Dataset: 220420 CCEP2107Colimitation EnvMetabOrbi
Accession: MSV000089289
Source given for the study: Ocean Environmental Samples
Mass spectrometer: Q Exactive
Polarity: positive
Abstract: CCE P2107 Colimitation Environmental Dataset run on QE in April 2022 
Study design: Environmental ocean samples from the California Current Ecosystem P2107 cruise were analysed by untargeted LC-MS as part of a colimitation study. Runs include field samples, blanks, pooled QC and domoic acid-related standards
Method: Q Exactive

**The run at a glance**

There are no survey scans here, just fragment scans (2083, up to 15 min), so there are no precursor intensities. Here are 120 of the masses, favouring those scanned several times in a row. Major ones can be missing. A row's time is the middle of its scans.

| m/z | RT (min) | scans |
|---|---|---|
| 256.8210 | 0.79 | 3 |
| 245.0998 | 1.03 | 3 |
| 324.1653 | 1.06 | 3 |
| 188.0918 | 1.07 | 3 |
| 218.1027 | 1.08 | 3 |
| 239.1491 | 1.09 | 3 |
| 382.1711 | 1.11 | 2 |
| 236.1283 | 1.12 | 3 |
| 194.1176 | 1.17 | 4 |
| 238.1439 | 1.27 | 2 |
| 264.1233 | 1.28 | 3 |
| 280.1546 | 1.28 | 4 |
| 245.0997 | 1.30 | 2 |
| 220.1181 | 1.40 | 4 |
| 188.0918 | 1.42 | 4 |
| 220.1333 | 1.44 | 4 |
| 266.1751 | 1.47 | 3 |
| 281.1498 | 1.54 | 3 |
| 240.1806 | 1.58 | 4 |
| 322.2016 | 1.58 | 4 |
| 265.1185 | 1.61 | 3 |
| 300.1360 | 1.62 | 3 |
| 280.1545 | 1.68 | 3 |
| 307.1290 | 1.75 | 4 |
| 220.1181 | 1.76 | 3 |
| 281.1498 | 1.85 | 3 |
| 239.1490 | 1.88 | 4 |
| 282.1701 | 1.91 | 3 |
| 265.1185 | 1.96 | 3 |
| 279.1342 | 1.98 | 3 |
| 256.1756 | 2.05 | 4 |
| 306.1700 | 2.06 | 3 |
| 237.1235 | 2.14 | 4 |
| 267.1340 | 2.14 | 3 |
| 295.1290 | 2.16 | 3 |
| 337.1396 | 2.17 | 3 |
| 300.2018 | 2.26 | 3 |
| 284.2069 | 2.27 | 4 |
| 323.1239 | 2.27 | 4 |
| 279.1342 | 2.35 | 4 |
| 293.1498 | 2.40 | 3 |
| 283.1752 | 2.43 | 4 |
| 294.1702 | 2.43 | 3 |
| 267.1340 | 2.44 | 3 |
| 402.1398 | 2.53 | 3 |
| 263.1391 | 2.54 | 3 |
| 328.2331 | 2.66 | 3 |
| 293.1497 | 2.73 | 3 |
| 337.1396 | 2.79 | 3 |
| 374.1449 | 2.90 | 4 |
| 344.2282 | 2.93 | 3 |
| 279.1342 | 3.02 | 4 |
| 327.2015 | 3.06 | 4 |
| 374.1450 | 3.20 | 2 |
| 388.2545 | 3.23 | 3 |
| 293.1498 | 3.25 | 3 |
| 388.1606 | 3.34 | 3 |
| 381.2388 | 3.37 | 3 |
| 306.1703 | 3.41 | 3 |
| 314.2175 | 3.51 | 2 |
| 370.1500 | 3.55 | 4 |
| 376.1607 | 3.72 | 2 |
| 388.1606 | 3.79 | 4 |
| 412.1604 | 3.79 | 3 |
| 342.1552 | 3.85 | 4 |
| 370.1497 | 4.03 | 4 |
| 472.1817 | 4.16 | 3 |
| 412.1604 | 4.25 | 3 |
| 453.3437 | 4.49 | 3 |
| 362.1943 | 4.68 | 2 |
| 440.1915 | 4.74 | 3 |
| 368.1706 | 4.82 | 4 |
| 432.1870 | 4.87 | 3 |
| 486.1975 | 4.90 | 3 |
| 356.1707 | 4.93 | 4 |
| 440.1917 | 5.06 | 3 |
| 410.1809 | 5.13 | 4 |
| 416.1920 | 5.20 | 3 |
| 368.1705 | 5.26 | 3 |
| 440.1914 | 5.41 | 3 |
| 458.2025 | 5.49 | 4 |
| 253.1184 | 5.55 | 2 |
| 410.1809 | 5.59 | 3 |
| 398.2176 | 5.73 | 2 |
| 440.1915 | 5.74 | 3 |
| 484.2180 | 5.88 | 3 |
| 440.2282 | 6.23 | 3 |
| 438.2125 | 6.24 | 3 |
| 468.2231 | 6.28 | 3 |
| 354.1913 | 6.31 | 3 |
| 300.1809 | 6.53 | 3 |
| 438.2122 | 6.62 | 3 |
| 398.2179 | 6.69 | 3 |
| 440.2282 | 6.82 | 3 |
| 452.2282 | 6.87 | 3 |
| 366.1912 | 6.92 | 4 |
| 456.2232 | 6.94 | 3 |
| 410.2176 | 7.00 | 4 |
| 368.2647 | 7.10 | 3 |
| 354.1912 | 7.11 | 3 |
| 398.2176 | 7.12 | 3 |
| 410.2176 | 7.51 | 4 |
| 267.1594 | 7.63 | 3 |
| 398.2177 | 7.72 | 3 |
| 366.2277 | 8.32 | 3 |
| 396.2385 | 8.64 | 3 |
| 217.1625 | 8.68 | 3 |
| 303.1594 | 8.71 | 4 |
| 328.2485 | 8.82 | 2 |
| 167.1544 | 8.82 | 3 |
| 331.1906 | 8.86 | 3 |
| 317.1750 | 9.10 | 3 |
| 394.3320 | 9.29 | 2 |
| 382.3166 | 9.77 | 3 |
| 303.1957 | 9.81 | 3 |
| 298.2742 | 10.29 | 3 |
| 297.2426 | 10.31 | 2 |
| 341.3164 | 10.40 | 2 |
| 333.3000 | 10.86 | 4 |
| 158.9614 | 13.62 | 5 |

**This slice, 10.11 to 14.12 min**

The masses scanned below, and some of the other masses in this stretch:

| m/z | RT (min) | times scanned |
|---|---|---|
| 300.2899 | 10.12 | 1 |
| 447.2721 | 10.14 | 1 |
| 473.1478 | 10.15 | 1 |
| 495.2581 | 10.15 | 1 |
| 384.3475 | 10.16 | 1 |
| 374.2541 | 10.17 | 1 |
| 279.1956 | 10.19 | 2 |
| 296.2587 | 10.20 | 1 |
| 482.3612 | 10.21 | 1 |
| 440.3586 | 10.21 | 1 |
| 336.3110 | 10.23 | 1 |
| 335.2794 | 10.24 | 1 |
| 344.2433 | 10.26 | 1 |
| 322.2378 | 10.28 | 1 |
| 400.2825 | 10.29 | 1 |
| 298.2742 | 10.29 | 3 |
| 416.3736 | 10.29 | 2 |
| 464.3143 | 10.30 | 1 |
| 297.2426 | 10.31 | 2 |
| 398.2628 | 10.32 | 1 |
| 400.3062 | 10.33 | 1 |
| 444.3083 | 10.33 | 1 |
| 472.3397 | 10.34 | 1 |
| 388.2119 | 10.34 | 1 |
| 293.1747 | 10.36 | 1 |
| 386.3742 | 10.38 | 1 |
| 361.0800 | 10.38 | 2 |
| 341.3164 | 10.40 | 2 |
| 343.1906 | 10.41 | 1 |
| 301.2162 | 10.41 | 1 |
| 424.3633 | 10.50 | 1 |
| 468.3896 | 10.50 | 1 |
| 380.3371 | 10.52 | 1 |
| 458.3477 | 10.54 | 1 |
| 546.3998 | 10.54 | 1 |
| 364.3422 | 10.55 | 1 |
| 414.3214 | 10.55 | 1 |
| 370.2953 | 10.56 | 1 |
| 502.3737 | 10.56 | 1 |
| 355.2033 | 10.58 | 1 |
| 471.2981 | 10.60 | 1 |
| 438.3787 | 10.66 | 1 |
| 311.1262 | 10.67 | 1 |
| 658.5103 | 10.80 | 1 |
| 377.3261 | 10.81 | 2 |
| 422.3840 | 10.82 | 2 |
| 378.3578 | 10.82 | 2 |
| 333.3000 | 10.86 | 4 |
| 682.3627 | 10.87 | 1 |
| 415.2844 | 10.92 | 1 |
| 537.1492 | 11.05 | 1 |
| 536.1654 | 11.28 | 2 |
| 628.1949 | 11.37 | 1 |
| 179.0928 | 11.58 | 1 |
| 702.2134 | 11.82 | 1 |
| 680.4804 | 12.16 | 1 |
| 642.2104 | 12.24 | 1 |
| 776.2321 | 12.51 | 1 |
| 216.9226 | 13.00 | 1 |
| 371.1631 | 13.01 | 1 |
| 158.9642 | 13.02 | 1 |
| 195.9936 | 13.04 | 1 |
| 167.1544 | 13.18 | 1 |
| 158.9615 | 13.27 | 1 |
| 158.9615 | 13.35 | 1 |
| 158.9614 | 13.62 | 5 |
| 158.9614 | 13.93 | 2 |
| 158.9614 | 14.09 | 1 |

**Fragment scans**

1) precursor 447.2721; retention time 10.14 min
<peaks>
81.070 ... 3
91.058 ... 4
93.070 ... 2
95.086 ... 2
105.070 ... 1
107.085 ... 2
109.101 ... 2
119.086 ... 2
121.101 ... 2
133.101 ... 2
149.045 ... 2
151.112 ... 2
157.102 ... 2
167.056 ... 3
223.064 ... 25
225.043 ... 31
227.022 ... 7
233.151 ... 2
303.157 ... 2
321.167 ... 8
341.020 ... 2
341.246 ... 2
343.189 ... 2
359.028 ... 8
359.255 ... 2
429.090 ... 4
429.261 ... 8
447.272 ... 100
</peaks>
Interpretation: Reads as siloxane background ion. Estimated probability 0.95.

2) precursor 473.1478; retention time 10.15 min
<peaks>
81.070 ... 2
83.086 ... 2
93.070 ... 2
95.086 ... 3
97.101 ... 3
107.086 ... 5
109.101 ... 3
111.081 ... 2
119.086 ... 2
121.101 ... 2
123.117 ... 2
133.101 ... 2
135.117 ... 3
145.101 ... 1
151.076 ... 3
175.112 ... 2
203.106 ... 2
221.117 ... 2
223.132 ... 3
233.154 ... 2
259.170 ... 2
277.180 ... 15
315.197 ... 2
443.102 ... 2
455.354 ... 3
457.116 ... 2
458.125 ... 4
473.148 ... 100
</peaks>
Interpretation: Formula candidates: C21H29O10S+, score 0.86. The first would be C21H28O10S as [M+H]+. Under C21H29O10S+: assigned product ions: 457.116 C20H25O10S+, 443.102 C19H23O10S+, 277.180 C17H25O3+, 259.170 C17H23O2+, 233.154 C15H21O2+, 223.132 C13H19O3+, 221.117 C13H17O3+, 203.106 C13H15O2+, 175.112 C12H15O+, 151.076 C9H11O2+, 145.101 C11H13+, 135.117 C10H15+, 133.101 C10H13+, 123.117 C9H15+, 121.101 C9H13+, 119.086 C9H11+, 111.081 C7H11O+, 109.101 C8H13+, 107.086 C8H11+, 97.101 C7H13+, 95.086 C7H11+, 93.070 C7H9+, 83.086 C6H11+, 81.070 C6H9+. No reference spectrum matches.

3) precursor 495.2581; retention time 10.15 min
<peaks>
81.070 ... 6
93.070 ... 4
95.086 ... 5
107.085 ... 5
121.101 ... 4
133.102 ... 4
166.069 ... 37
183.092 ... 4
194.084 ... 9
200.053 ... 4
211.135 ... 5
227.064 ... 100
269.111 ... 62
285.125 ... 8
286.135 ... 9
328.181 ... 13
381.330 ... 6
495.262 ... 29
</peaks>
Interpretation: Best ion formula, uncertain: C31H35N4S+. Estimated probability 0.75.
Peak formulas, by exact mass: 81.070: C6H9+; 93.070: C7H9+; 95.086: C7H11+; 107.085: C8H11+; 121.101: C9H13+; 133.102: C10H13+; 166.069: C9H12NS+; 183.092: C12H11N2+; 200.053: C12H10NS+; 227.064: C13H11N2S+; 269.111: C16H17N2S+; 286.135: C19H16N3+; 328.181: C22H22N3+; 495.262: C31H35N4S+ precursor

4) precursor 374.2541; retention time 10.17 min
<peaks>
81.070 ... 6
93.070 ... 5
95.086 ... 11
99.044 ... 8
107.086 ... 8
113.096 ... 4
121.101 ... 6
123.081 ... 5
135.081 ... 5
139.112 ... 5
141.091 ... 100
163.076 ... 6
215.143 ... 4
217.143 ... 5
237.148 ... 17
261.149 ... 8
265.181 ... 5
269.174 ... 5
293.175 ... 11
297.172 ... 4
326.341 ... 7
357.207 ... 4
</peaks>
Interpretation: Likely formula C19H32O6 ([M+NH4]+, ion C19H36NO6+). Estimated probability 0.70.
Peak formulas, by exact mass: 81.070: C6H9+; 93.070: C7H9+; 95.086: C7H11+; 99.044: C5H7O2+; 107.086: C8H11+; 113.096: C7H13O+; 121.101: C9H13+; 123.081: C8H11O+; 135.081: C9H11O+; 139.112: C9H15O+; 141.091: C8H13O2+; 163.076: C10H11O2+; 217.143: C11H21O4+; 261.149: C16H21O3+; 265.181: C16H25O3+; 269.174: C15H25O4+; 293.175: C17H25O4+

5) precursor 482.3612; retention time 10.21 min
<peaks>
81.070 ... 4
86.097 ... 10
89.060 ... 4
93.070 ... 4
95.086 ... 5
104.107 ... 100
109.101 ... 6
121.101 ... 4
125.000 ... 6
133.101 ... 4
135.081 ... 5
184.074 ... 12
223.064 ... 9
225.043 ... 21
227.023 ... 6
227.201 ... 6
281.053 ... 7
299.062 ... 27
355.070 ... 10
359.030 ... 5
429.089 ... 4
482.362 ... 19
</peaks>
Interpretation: Likely the lipid PC O-16:0 (C24H52NO6P, [M+H]+). Estimated probability 0.76.
Peak formulas, by exact mass: 81.070: C6H9+; 86.097: C5H12N+; 93.070: C7H9+; 95.086: C7H11+; 104.107: C5H14NO+; 109.101: C8H13+; 121.101: C9H13+; 125.000: C2H6O4P+; 133.101: C10H13+; 135.081: C9H11O+; 184.074: C5H15NO4P+; 227.201: C14H27O2+; 482.362: C24H53NO6P+ precursor

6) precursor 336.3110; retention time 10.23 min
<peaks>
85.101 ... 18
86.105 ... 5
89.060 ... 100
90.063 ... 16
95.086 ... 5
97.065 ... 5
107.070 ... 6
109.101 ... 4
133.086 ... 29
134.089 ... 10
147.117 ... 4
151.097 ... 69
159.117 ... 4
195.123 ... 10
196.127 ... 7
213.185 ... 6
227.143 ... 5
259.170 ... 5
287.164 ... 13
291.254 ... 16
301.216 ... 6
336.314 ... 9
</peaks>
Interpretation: [M+NH4]+ of C18H38O4; probably Triethylene Glycol Monododecyl Ether, CCCCCCCCCCCCOCCOCCOCCO or a near isomer. Estimated probability 0.87.
Peak formulas, by exact mass: 85.101: C6H13+; 95.086: C7H11+; 97.065: C6H9O+; 107.070: C4H11O3+; 109.101: C8H13+; 147.117: C11H15+; 151.097: C6H15O4+; 291.254: C16H35O4+; 336.314: C18H42NO4+ precursor
Structure candidates for C18H38O4 [M+NH4]+, most likely first: Triethylene Glycol Monododecyl Ether, CCCCCCCCCCCCOCCOCCOCCO 0.43; none of these 0.57

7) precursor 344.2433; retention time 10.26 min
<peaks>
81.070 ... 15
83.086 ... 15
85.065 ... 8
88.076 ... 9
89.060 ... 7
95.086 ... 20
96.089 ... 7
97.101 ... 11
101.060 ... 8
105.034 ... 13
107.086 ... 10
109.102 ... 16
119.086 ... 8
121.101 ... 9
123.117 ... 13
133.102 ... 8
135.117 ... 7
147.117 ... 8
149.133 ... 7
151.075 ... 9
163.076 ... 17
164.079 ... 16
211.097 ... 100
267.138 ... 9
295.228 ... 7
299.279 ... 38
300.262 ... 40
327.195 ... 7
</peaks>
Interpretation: Best ion formula, uncertain: C18H34NO5+. This ion alone may not settle the call. Some main peaks are unassigned, so the spectrum may be mixed.

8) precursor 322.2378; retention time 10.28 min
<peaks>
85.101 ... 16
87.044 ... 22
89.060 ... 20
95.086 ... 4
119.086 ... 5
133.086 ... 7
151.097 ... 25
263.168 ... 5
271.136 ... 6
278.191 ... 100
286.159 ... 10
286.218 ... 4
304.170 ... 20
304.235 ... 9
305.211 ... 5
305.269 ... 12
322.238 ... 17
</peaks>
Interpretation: Likely formula C19H28O3 ([M+NH4]+, ion C19H32NO3+). Some main peaks are unassigned, so the spectrum may be mixed.

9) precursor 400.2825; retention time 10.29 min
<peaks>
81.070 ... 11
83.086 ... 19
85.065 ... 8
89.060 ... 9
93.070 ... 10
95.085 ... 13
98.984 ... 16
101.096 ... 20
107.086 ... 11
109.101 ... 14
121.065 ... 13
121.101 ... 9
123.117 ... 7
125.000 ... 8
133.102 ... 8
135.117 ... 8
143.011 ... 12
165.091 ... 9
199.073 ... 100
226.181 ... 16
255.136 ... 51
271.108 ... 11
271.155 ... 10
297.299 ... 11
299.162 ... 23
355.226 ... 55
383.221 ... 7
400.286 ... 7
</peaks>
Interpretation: Best ion formula, uncertain: C18H43NO6P+. Estimated probability 0.53.
Peak formulas, by exact mass: 81.070: C6H9+; 83.086: C6H11+; 85.065: C5H9O+; 89.060: C4H9O2+; 93.070: C7H9+; 95.085: C7H11+; 98.984: H4O4P+; 101.096: C6H13O+; 107.086: C8H11+; 109.101: C8H13+; 121.065: C8H9O+; 121.101: C9H13+; 123.117: C9H15+; 125.000: C2H6O4P+; 133.102: C10H13+; 135.117: C10H15+; 143.011: C2H8O5P+; 165.091: C10H13O2+; 199.073: C6H16O5P+; 255.136: C10H24O5P+; 299.162: C12H28O6P+; 355.226: C16H36O6P+; 400.286: C18H43NO6P+ precursor

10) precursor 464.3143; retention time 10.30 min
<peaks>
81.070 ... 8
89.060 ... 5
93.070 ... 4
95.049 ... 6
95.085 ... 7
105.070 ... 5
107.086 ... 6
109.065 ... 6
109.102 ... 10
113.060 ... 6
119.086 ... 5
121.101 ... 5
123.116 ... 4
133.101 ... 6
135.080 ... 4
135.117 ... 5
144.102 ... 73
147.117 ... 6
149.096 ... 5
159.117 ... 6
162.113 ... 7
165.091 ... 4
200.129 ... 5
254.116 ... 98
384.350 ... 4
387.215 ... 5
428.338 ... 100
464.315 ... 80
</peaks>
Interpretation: Mass differences fit HCl to 428.338. By mass alone: 162.113 C7H16NO3+, 159.117 C12H15+, 147.117 C11H15+, 144.102 C7H14NO2+, 133.101 C10H13+, 121.101 C9H13+, 119.086 C9H11+, 113.060 C6H9O2+, 109.102 C8H13+, 109.065 C7H9O+, 107.086 C8H11+, 95.085 C7H11+, 95.049 C6H7O+, 81.070 C6H9+. Formula: undetermined. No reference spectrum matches.

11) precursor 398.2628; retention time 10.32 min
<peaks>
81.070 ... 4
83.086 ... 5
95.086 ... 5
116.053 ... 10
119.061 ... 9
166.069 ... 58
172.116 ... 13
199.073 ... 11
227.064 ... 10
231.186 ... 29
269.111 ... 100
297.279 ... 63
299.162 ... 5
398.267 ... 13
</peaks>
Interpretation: Best ion formula, uncertain: C24H36N3S+. Estimated probability 0.69.
Peak formulas, by exact mass: 81.070: C6H9+; 83.086: C6H11+; 95.086: C7H11+; 116.053: C5H10NS+; 119.061: C7H7N2+; 166.069: C9H12NS+; 172.116: C9H18NS+; 227.064: C13H11N2S+; 231.186: C15H23N2+; 269.111: C16H17N2S+; 398.267: C24H36N3S+ precursor

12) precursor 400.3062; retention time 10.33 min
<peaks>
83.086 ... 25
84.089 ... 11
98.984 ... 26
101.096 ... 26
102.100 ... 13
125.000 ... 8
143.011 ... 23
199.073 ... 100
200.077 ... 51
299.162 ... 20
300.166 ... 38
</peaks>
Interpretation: Composition C22H42NO5+; not identified further. A better scan would help confirm this. Some main peaks are unassigned, so the spectrum may be mixed.

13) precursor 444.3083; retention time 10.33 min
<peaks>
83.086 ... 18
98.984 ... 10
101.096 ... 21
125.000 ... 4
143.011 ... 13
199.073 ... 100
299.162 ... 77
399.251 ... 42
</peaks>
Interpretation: Likely formula C20H43O7P ([M+NH4]+, ion C20H47NO7P+). Estimated probability 0.85.
Peak formulas, by exact mass: 83.086: C6H11+; 98.984: H4O4P+; 101.096: C6H13O+; 125.000: C2H6O4P+; 143.011: C2H8O5P+; 199.073: C6H16O5P+; 299.162: C12H28O6P+; 399.251: C18H40O7P+
Structure candidates for C20H43O7P [M+NH4]+, most likely first: CCCCCCOCCOP(=O)(OCCOCCCC)OCCOCCCC (in silico) 0.10; none of these 0.90

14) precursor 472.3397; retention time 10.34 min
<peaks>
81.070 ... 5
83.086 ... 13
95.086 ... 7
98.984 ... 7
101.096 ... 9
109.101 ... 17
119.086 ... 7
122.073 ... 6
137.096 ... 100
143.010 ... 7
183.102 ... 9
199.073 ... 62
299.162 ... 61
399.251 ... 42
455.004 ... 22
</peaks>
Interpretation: Best ion formula, uncertain: C27H47NNaO4+. This ion alone may not settle the call. Estimated probability 0.81.
Peak formulas, by exact mass: 81.070: C6H9+; 83.086: C6H11+; 95.086: C7H11+; 101.096: C6H13O+; 109.101: C8H13+; 119.086: C9H11+; 137.096: C9H13O+; 143.010: C7H4NaO2+; 183.102: C10H15O3+; 199.073: C11H12NaO2+; 299.162: C17H24NaO3+; 399.251: C23H36NaO4+

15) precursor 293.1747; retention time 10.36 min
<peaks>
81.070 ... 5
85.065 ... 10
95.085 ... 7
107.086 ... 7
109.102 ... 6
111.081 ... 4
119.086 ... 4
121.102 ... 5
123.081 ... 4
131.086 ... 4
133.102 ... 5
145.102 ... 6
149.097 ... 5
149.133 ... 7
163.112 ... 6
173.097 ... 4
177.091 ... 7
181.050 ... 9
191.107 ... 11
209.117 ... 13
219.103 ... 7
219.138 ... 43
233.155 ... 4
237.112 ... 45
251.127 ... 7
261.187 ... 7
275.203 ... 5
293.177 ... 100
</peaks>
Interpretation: Mass differences fit C3H6 to 251.127, C4H8 to 237.112. Formula candidates: C17H25O4+, score 0.75. The first would be C17H24O4 as [M+H]+. Under C17H25O4+: assigned product ions: 251.127 C14H19O4+, 237.112 C13H17O4+, 233.155 C15H21O2+, 219.138 C14H19O2+, 209.117 C12H17O3+, 191.107 C12H15O2+, 181.050 C9H9O4+, 177.091 C11H13O2+, 173.097 C12H13O+, 163.112 C11H15O+, 149.133 C11H17+, 149.097 C10H13O+, 145.102 C11H13+, 133.102 C10H13+, 131.086 C10H11+, 123.081 C8H11O+, 121.102 C9H13+, 119.086 C9H11+, 111.081 C7H11O+, 109.102 C8H13+, 107.086 C8H11+, 95.085 C7H11+, 85.065 C5H9O+, 81.070 C6H9+. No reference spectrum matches.

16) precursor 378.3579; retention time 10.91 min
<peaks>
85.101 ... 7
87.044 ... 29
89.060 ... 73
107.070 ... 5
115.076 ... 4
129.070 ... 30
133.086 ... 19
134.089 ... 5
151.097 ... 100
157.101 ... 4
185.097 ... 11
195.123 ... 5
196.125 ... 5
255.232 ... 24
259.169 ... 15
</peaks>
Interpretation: Likely formula C21H44O4 ([M+NH4]+, ion C21H48NO4+). Estimated probability 0.90. Class: Organooxygen compounds.
Peak formulas, by exact mass: 85.101: C6H13+; 87.044: C4H7O2+; 107.070: C4H11O3+; 115.076: C6H11O2+; 151.097: C6H15O4+
Structure candidates for C21H44O4 [M+NH4]+, most likely first: 2-[2-(2-pentadecoxyethoxy)ethoxy]ethanol, CCCCCCCCCCCCCCCOCCOCCOCCO 0.51; none of these 0.49

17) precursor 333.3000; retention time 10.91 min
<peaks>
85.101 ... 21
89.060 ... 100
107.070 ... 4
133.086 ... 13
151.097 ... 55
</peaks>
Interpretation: Tentatively 2-[2-(2-tridecoxyethoxy)ethoxy]ethanol, CCCCCCCCCCCCCOCCOCCOCCO or a related isomer (C19H40O4, [M+H]+). Estimated probability 0.61. Class: Organooxygen compounds.
Peak formulas, by exact mass: 85.101: C6H13+; 107.070: C4H11O3+; 151.097: C6H15O4+

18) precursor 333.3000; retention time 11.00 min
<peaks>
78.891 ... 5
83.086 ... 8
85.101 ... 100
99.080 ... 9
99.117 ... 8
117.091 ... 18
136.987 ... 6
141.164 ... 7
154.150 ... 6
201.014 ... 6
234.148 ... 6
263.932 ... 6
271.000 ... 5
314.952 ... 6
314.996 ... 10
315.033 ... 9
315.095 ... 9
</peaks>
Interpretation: Best ion formula, uncertain: C19H41O4+. May be an in-source fragment. Estimated probability 0.79.
Peak formulas, by exact mass: 83.086: C6H11+; 85.101: C6H13+; 99.080: C6H11O+; 99.117: C7H15+; 117.091: C6H13O2+; 141.164: C10H21+

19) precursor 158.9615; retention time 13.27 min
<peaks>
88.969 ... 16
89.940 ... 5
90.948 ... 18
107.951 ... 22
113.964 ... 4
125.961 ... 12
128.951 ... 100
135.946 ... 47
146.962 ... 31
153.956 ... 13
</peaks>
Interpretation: Reads as salt cluster ion. Estimated probability 0.80.

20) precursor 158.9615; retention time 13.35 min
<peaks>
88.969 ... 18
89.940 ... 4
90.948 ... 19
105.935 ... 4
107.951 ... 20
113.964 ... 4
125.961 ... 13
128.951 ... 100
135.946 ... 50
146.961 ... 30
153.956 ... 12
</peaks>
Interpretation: Reads as salt cluster ion. Estimated probability 0.80.

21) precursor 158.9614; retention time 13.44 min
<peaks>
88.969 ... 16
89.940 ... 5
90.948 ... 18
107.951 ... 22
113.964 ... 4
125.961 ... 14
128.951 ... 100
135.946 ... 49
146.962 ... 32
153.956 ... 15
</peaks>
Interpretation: Reads as salt cluster ion. Estimated probability 0.80.

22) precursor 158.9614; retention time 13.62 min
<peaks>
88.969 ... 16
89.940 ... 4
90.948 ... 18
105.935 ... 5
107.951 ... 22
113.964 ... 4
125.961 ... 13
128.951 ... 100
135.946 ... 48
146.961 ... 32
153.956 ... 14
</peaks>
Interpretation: Reads as salt cluster ion. Estimated probability 0.80.

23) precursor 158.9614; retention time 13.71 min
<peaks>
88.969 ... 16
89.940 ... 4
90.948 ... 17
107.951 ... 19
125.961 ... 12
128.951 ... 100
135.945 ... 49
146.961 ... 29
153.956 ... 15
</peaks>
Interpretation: Reads as salt cluster ion. Estimated probability 0.80.

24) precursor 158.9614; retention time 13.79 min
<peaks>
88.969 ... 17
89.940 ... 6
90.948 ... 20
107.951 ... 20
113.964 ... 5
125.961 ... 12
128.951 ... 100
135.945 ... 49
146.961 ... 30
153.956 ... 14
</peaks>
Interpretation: Reads as salt cluster ion. Estimated probability 0.80.

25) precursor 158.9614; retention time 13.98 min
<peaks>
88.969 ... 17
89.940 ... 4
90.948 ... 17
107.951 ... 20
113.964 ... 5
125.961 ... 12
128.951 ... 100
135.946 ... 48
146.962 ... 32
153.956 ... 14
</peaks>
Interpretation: Reads as salt cluster ion. Estimated probability 0.80.

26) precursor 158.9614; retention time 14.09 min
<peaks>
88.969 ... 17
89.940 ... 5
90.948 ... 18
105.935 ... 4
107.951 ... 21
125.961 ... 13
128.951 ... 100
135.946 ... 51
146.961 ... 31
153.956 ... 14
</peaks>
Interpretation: Reads as salt cluster ion. Estimated probability 0.80.

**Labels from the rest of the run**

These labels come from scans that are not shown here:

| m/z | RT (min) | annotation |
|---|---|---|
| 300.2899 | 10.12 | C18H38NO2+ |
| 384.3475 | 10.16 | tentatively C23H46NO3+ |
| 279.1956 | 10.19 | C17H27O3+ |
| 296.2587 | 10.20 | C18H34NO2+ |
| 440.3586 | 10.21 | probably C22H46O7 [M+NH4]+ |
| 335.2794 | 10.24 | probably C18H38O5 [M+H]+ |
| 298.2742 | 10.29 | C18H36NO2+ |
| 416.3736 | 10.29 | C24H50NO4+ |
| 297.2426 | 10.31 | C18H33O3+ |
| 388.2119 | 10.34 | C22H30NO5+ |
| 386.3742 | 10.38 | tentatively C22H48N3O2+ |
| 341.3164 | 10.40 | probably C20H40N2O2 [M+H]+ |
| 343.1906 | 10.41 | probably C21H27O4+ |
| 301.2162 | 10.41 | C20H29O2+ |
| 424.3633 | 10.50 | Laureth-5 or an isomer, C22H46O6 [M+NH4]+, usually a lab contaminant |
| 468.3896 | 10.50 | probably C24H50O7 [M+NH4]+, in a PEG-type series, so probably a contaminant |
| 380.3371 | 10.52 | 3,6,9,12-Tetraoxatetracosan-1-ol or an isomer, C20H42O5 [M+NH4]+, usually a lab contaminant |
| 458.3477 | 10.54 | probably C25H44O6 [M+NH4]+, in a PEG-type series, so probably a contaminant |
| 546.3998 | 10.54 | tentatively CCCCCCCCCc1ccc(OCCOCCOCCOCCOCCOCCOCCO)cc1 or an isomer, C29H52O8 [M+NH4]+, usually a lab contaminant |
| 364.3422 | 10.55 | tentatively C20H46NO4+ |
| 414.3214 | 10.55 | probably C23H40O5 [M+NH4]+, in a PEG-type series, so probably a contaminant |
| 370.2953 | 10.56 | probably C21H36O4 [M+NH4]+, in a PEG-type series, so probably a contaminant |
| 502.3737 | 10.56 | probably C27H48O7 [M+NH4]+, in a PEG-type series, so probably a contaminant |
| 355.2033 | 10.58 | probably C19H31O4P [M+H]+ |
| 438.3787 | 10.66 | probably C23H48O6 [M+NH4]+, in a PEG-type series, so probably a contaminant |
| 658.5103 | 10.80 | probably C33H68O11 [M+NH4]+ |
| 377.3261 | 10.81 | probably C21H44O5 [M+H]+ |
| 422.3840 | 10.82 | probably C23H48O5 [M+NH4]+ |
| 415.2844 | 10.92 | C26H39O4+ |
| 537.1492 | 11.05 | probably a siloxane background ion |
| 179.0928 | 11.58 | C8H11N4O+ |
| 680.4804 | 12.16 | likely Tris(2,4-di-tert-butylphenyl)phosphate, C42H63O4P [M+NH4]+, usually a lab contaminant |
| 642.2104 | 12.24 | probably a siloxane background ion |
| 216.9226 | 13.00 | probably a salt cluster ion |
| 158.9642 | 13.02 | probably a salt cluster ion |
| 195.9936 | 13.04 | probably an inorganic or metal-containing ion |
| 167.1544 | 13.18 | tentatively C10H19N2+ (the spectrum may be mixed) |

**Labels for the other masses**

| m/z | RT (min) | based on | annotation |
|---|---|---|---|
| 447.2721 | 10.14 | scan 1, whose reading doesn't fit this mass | unassigned |
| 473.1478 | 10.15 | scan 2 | unassigned |
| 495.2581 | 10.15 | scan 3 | tentatively C31H35N4S+ |
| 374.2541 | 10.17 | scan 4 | probably C19H32O6 [M+NH4]+ |
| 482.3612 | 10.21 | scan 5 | likely PC O-16:0, C24H52NO6P [M+H]+ |
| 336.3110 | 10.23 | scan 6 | likely Triethylene Glycol Monododecyl Ether or an isomer, C18H38O4 [M+NH4]+, usually a lab contaminant |
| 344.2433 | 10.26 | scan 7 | tentatively C18H34NO5+ (the spectrum may be mixed) |
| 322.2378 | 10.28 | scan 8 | probably C19H28O3 [M+NH4]+ (the spectrum may be mixed) |
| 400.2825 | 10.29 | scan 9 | tentatively C18H43NO6P+ |
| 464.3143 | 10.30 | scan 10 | unassigned |
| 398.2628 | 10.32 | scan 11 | tentatively C24H36N3S+ |
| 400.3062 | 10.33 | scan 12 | probably C22H42NO5+ (the spectrum may be mixed) |
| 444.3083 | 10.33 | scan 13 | probably C20H43O7P [M+NH4]+ |
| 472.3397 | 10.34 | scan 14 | tentatively C27H47NNaO4+ |
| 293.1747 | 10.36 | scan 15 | unassigned |
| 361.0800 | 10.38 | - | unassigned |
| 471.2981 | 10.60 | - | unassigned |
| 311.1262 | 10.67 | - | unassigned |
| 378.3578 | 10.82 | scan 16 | probably C21H44O4 [M+NH4]+ |
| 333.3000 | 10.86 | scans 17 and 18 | tentatively 2-[2-(2-tridecoxyethoxy)ethoxy]ethanol or an isomer, C19H40O4 [M+H]+, usually a lab contaminant |
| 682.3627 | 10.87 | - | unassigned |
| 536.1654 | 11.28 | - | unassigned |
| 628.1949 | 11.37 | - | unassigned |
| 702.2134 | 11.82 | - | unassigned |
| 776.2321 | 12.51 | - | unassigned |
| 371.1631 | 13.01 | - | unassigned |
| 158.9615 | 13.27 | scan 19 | probably a salt cluster ion |
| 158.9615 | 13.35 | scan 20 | probably a salt cluster ion |
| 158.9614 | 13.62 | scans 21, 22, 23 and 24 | probably a salt cluster ion |
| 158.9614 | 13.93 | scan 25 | probably a salt cluster ion |
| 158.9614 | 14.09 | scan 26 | probably a salt cluster ion |